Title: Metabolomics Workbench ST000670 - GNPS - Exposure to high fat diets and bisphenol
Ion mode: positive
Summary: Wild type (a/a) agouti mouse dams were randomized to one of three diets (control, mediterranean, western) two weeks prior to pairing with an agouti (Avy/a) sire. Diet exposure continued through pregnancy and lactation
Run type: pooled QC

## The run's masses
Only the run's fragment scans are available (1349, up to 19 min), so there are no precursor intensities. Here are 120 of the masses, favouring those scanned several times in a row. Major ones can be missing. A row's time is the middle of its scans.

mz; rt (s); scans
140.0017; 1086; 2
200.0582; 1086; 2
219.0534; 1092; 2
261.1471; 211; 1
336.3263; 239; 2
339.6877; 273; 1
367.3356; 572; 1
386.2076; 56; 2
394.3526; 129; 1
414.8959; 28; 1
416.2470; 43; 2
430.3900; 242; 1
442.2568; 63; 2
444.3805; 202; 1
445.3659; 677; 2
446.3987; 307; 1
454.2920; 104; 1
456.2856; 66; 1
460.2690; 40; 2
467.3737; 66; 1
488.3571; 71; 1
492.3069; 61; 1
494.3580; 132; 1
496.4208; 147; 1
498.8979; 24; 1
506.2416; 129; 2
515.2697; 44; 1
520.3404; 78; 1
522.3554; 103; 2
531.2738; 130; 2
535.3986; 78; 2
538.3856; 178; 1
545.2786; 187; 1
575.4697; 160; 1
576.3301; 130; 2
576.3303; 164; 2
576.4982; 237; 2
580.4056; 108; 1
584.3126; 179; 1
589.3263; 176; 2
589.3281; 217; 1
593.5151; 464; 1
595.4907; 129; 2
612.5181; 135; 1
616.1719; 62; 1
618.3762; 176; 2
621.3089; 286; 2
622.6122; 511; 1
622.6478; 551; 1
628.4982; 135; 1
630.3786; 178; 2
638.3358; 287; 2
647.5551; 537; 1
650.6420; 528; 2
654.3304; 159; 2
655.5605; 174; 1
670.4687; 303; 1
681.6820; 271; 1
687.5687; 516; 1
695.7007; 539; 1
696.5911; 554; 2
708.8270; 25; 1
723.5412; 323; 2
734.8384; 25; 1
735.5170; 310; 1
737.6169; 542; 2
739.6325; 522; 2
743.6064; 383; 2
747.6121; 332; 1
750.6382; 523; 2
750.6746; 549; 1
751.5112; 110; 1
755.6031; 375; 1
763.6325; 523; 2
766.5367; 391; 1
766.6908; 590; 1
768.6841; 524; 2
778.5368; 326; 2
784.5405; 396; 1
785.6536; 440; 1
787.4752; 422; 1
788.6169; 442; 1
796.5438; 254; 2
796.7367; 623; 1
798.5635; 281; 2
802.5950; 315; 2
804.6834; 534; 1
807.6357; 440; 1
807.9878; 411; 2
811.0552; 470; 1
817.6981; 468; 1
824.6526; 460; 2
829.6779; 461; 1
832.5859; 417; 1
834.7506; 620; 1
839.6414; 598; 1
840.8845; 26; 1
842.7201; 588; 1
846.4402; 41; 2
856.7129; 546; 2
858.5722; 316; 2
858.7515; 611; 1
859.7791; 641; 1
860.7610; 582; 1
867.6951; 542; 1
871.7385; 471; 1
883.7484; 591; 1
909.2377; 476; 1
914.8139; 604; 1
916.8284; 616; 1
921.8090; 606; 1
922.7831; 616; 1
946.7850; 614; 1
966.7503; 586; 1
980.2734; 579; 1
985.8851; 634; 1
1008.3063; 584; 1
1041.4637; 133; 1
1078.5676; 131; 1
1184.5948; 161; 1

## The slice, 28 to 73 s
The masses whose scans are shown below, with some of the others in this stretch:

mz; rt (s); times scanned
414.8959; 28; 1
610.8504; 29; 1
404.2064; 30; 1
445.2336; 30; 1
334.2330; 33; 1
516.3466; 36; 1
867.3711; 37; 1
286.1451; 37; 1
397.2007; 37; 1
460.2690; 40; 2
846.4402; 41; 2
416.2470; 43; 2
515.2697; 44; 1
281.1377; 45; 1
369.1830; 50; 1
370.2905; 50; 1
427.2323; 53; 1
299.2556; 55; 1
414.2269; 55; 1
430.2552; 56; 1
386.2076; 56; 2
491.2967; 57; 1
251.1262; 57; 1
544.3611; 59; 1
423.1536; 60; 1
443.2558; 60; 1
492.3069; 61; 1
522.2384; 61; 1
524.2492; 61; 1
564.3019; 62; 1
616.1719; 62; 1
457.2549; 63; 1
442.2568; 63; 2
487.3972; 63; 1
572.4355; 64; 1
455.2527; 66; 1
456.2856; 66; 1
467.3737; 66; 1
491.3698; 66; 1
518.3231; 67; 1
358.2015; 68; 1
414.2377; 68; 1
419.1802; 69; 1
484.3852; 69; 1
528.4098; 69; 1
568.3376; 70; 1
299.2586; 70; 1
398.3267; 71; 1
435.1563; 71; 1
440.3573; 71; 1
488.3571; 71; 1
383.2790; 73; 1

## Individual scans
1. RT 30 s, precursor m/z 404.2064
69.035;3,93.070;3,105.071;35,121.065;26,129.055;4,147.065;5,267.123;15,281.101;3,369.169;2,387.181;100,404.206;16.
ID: Ion C22H30NO6+, likely [M+NH4]+ of C22H26O6; structure open.
Candidates for C22H26O6 [M+NH4]+, with the chance of each:
- Cc1ccc(C2OC3COC(c4ccc(C)cc4)OC3C(C(O)CO)O2)cc1 47%
- Cc1cccc(C2OC3COC(c4cccc(C)c4)OC3C(C(O)CO)O2)c1 6%
- Cc1ccccc1C1OC2COC(c3ccccc3C)OC2C(C(O)CO)O1 5%
- Cc1ccc(C2OCC(C3OC(c4ccc(C)cc4)OC3C(O)CO)O2)cc1 4%
- something else 38%
Peak assignments:
- 404.206 = C22H30NO6+ (precursor)
- 387.181 = C22H27O6+ (loss of NH3)
- 267.123 = C14H19O5+
- 147.065 = C6H11O4+
- 129.055 = C6H9O3+
- 121.065 = C8H9O+
- 105.071 = C8H9+

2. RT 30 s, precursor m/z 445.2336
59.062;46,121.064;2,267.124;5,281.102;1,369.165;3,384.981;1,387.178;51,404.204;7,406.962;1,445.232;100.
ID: The ion is C24H33N2O6+. This ion alone may not settle the call.
Peak assignments:
- 445.232 = C24H33N2O6+ (precursor)
- 387.178 = C22H27O6+ (loss of C2H6N2)
- 267.124 = C14H19O5+

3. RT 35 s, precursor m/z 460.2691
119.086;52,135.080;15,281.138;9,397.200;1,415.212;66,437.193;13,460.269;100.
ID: Best ion formula, uncertain: C26H38NO6+.
Peak assignments:
- 460.269 = C26H38NO6+ (precursor)
- 415.212 = C24H31O6+ (loss of C2H7N)
- 281.138 = C15H21O5+
- 135.080 = C9H11O+
- 119.086 = C9H11+

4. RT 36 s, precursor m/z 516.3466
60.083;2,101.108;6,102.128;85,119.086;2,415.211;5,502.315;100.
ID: By mass alone: 102.128 C6H16N+, 101.108 C5H13N2+. No confident formula. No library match.

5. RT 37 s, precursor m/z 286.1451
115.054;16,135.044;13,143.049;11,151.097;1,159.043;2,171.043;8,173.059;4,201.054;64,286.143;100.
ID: C17H19NO3, seen as [M+H]+. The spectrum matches Piperine, O=C(C=CC=Cc1ccc2c(c1)OCO2)N1CCCCC1 (MSI level 2).
Peak assignments:
- 286.143 = C17H20NO3+ (precursor)
- 201.054 = C12H9O3+ (loss of C5H11N)
- 171.043 = C11H7O2+
- 159.043 = C10H7O2+
- 143.049 = C10H7O+
- 135.044 = C8H7O2+
- 115.054 = C9H7+

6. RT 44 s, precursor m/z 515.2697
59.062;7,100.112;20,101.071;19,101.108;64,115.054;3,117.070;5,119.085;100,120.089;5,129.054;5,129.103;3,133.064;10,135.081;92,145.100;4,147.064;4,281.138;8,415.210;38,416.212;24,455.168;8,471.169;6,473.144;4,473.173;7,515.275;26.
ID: By mass alone: 119.085 C9H11+, 117.070 C9H9+, 101.108 C5H13N2+, 101.071 C4H9N2O+, 100.112 C6H14N+. No confident formula. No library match.

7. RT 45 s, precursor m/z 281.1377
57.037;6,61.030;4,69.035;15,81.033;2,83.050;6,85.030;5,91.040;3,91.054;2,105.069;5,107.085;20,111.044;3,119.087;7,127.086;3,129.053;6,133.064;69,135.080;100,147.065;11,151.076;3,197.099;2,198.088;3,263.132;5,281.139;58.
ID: The ion is C15H21O5+.
Peak assignments:
- 281.139 = C15H21O5+ (precursor)
- 147.065 = C6H11O4+
- 135.080 = C9H11O+
- 133.064 = C9H9O+
- 119.087 = C9H11+
- 107.085 = C8H11+
- 85.030 = C4H5O2+
- 83.050 = C5H7O+

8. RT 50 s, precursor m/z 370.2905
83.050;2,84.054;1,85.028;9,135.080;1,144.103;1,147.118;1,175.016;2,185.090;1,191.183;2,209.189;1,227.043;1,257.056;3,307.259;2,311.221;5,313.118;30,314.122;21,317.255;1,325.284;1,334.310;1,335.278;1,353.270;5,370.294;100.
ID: By mass alone: 85.028 C4H5O2+, 83.050 C5H7O+. No confident formula. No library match.

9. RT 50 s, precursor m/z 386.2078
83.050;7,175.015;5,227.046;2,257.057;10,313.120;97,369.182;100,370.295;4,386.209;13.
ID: Best ion formula, uncertain: C19H33NO5P+.
Peak assignments:
- 386.209 = C19H33NO5P+ (precursor)
- 369.182 = C19H30O5P+ (loss of NH3)
- 313.120 = C15H22O5P+ (loss of C4H11N)
- 257.057 = C11H14O5P+
- 175.015 = C6H8O4P+
- 83.050 = C5H7O+

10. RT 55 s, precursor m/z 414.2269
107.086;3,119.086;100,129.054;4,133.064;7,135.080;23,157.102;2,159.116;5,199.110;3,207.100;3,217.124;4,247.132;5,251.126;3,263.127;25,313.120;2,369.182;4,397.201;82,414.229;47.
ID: The ion is C24H32NO5+.
Peak assignments:
- 414.229 = C24H32NO5+ (precursor)
- 397.201 = C24H29O5+ (loss of NH3)
- 263.127 = C15H19O4+
- 247.132 = C15H19O3+
- 135.080 = C9H11O+
- 133.064 = C9H9O+
- 119.086 = C9H11+

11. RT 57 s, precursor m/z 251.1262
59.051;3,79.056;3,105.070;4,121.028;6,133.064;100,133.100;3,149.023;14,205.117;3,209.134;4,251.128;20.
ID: Ion C14H19O4+, likely [M+H]+ of C14H18O4; structure open.
Peak assignments:
- 251.128 = C14H19O4+ (precursor)
- 149.023 = C8H5O3+
- 133.064 = C9H9O+
- 121.028 = C7H5O2+
- 105.070 = C8H9+

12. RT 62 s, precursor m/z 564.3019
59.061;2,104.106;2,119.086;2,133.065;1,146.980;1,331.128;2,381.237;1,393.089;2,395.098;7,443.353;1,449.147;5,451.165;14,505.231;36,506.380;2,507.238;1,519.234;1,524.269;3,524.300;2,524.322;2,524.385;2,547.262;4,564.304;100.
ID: A weak lead: LPC 20:5, C28H48NO7P, [M+Na]+. This ion alone may not settle the call.
Peak assignments:
- 564.304 = C28H48NNaO7P+ (precursor)
- 505.231 = C25H39NaO7P+ (loss of C3H9N)
- 331.128 = C13H25NaO6P+
- 133.065 = C9H9O+
- 119.086 = C9H11+
- 104.106 = C5H14NO+

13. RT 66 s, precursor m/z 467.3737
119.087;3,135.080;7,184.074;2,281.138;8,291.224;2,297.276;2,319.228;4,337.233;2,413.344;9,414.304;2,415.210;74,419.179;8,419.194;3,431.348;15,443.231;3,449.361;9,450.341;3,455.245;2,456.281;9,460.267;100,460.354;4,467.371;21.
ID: Best ion formula, uncertain: C28H51O5+. This scan alone may not settle the call. Some main peaks are unassigned, so the spectrum may be mixed.

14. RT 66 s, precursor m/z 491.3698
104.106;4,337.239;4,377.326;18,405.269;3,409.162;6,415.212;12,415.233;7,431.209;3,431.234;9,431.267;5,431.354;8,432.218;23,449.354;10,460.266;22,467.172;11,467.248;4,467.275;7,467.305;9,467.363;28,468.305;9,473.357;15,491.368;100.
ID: By mass alone: 104.106 C5H14NO+. No confident formula. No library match.

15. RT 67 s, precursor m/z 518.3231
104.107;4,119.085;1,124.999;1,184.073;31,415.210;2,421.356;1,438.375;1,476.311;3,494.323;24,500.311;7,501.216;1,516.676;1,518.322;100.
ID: Level 3: LPC 18:3 | C26H48NO7P | [M+H]+. Double-bond position and branching are not determined.
Peak assignments:
- 518.322 = C26H49NO7P+ (precursor)
- 500.311 = C26H47NO6P+ (loss of H2O)
- 476.311 = C24H47NO6P+ (loss of C2H2O)
- 184.073 = C5H15NO4P+
- 124.999 = C2H6O4P+
- 119.085 = C9H11+
- 104.107 = C5H14NO+

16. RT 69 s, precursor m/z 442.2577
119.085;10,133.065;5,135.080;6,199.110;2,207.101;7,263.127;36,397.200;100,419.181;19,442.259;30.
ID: Best ion formula, uncertain: C26H36NO5+. May be an in-source fragment.
Peak assignments:
- 442.259 = C26H36NO5+ (precursor)
- 397.200 = C24H29O5+ (loss of C2H7N)
- 263.127 = C15H19O4+
- 207.101 = C12H15O3+
- 135.080 = C9H11O+
- 133.065 = C9H9O+
- 119.085 = C9H11+

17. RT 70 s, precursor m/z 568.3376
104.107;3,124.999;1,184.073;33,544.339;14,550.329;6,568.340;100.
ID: Level 3: LPC 22:6 | C30H50NO7P | [M+H]+.
Peak assignments:
- 568.340 = C30H51NO7P+ (precursor)
- 550.329 = C30H49NO6P+ (loss of H2O)
- 184.073 = C5H15NO4P+
- 104.107 = C5H14NO+

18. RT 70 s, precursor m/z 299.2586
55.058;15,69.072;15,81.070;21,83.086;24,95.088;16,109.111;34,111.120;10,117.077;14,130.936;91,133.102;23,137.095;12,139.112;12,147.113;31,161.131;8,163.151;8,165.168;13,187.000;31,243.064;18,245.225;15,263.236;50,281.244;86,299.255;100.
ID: By mass alone: 83.086 C6H11+, 81.070 C6H9+. No confident formula. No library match.

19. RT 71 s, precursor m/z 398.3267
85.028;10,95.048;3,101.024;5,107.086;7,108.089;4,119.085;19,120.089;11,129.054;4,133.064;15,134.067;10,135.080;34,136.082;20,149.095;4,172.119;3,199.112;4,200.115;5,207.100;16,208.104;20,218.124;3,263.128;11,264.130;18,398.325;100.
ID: Best ion formula, uncertain: C23H44NO4+.
Peak assignments:
- 398.325 = C23H44NO4+ (precursor)
- 207.100 = C12H15O3+
- 199.112 = C14H15O+
- 149.095 = C10H13O+
- 135.080 = C9H11O+
- 133.064 = C9H9O+
- 129.054 = C6H9O3+
- 119.085 = C9H11+
- 107.086 = C8H11+
- 101.024 = C4H5O3+
- 95.048 = C6H7O+
- 85.028 = C4H5O2+

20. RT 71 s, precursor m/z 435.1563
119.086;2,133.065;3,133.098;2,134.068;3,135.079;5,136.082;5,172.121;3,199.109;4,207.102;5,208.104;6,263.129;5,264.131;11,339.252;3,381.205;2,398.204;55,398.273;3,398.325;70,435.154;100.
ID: Best ion formula, uncertain: C22H28O7P+. May be an in-source fragment. Some main peaks are unassigned, so the spectrum may be mixed.

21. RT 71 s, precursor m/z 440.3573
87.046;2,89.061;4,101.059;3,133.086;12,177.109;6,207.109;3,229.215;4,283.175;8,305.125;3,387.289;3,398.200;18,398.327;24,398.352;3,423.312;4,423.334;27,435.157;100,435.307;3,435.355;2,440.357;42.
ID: Best ion formula, uncertain: C22H50NO7+. This scan alone may not settle the call.

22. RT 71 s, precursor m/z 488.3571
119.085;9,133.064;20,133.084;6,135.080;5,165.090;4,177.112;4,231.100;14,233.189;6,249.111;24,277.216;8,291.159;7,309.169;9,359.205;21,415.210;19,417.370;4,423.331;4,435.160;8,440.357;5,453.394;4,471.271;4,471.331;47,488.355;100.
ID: [M+NH4]+ of C26H46O7, probably CC(C)(C)CC(C)(C)c1ccc(OCCOCCOCCOCCOCCOCCO)cc1. Likely class: Benzene and substituted derivatives.
Candidates for C26H46O7 [M+NH4]+, with the chance of each:
- CC(C)(C)CC(C)(C)c1ccc(OCCOCCOCCOCCOCCOCCO)cc1 75%
- something else 25%
Peak assignments:
- 488.355 = C26H50NO7+ (precursor)
- 471.331 = C26H47O7+ (loss of NH3)
- 423.331 = C22H47O7+ (loss of C4H3N)
- 359.205 = C18H31O7+
- 249.111 = C14H17O4+
- 233.189 = C16H25O+
- 231.100 = C14H15O3+
- 165.090 = C10H13O2+
- 135.080 = C9H11O+
- 133.064 = C9H9O+
- 119.085 = C9H11+

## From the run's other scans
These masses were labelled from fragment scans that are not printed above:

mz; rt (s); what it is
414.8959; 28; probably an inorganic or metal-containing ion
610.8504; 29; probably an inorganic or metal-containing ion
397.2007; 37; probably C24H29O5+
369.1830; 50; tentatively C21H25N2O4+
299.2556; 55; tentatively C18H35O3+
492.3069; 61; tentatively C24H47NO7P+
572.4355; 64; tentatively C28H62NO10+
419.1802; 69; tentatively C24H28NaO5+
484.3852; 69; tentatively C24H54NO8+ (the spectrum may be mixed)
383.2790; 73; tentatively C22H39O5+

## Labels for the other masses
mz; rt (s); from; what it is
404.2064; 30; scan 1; probably C22H26O6 [M+NH4]+
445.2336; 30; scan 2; probably C24H33N2O6+
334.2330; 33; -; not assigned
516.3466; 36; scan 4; not assigned
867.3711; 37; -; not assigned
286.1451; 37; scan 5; putatively Piperine, C17H19NO3 [M+H]+
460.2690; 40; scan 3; tentatively C26H38NO6+
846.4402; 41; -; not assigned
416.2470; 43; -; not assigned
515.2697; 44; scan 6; not assigned
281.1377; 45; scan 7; C15H21O5+
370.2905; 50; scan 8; not assigned
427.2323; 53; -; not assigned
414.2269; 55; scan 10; C24H32NO5+
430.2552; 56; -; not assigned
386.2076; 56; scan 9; tentatively C19H33NO5P+
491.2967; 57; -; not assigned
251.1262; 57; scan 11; probably C14H18O4 [M+H]+
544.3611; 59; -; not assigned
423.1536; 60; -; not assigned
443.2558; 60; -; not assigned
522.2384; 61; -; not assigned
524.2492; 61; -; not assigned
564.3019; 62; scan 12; tentatively LPC 20:5, C28H48NO7P [M+Na]+
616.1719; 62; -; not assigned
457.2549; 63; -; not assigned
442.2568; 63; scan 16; tentatively C26H36NO5+
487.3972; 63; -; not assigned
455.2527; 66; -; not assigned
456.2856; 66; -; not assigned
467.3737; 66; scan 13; tentatively C28H51O5+ (the spectrum may be mixed)
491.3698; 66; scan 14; not assigned
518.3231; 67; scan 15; LPC 18:3, C26H48NO7P [M+H]+
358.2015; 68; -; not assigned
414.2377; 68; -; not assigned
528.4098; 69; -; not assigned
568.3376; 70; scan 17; LPC 22:6, C30H50NO7P [M+H]+
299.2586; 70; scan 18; not assigned
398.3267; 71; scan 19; tentatively C23H44NO4+
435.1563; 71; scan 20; tentatively C22H28O7P+ (the spectrum may be mixed)
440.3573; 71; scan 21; tentatively C22H50NO7+
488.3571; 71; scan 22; likely CC(C)(C)CC(C)(C)c1ccc(OCCOCCOCCOCCOCCOCCO)cc1, C26H46O7 [M+NH4]+, usually a lab contaminant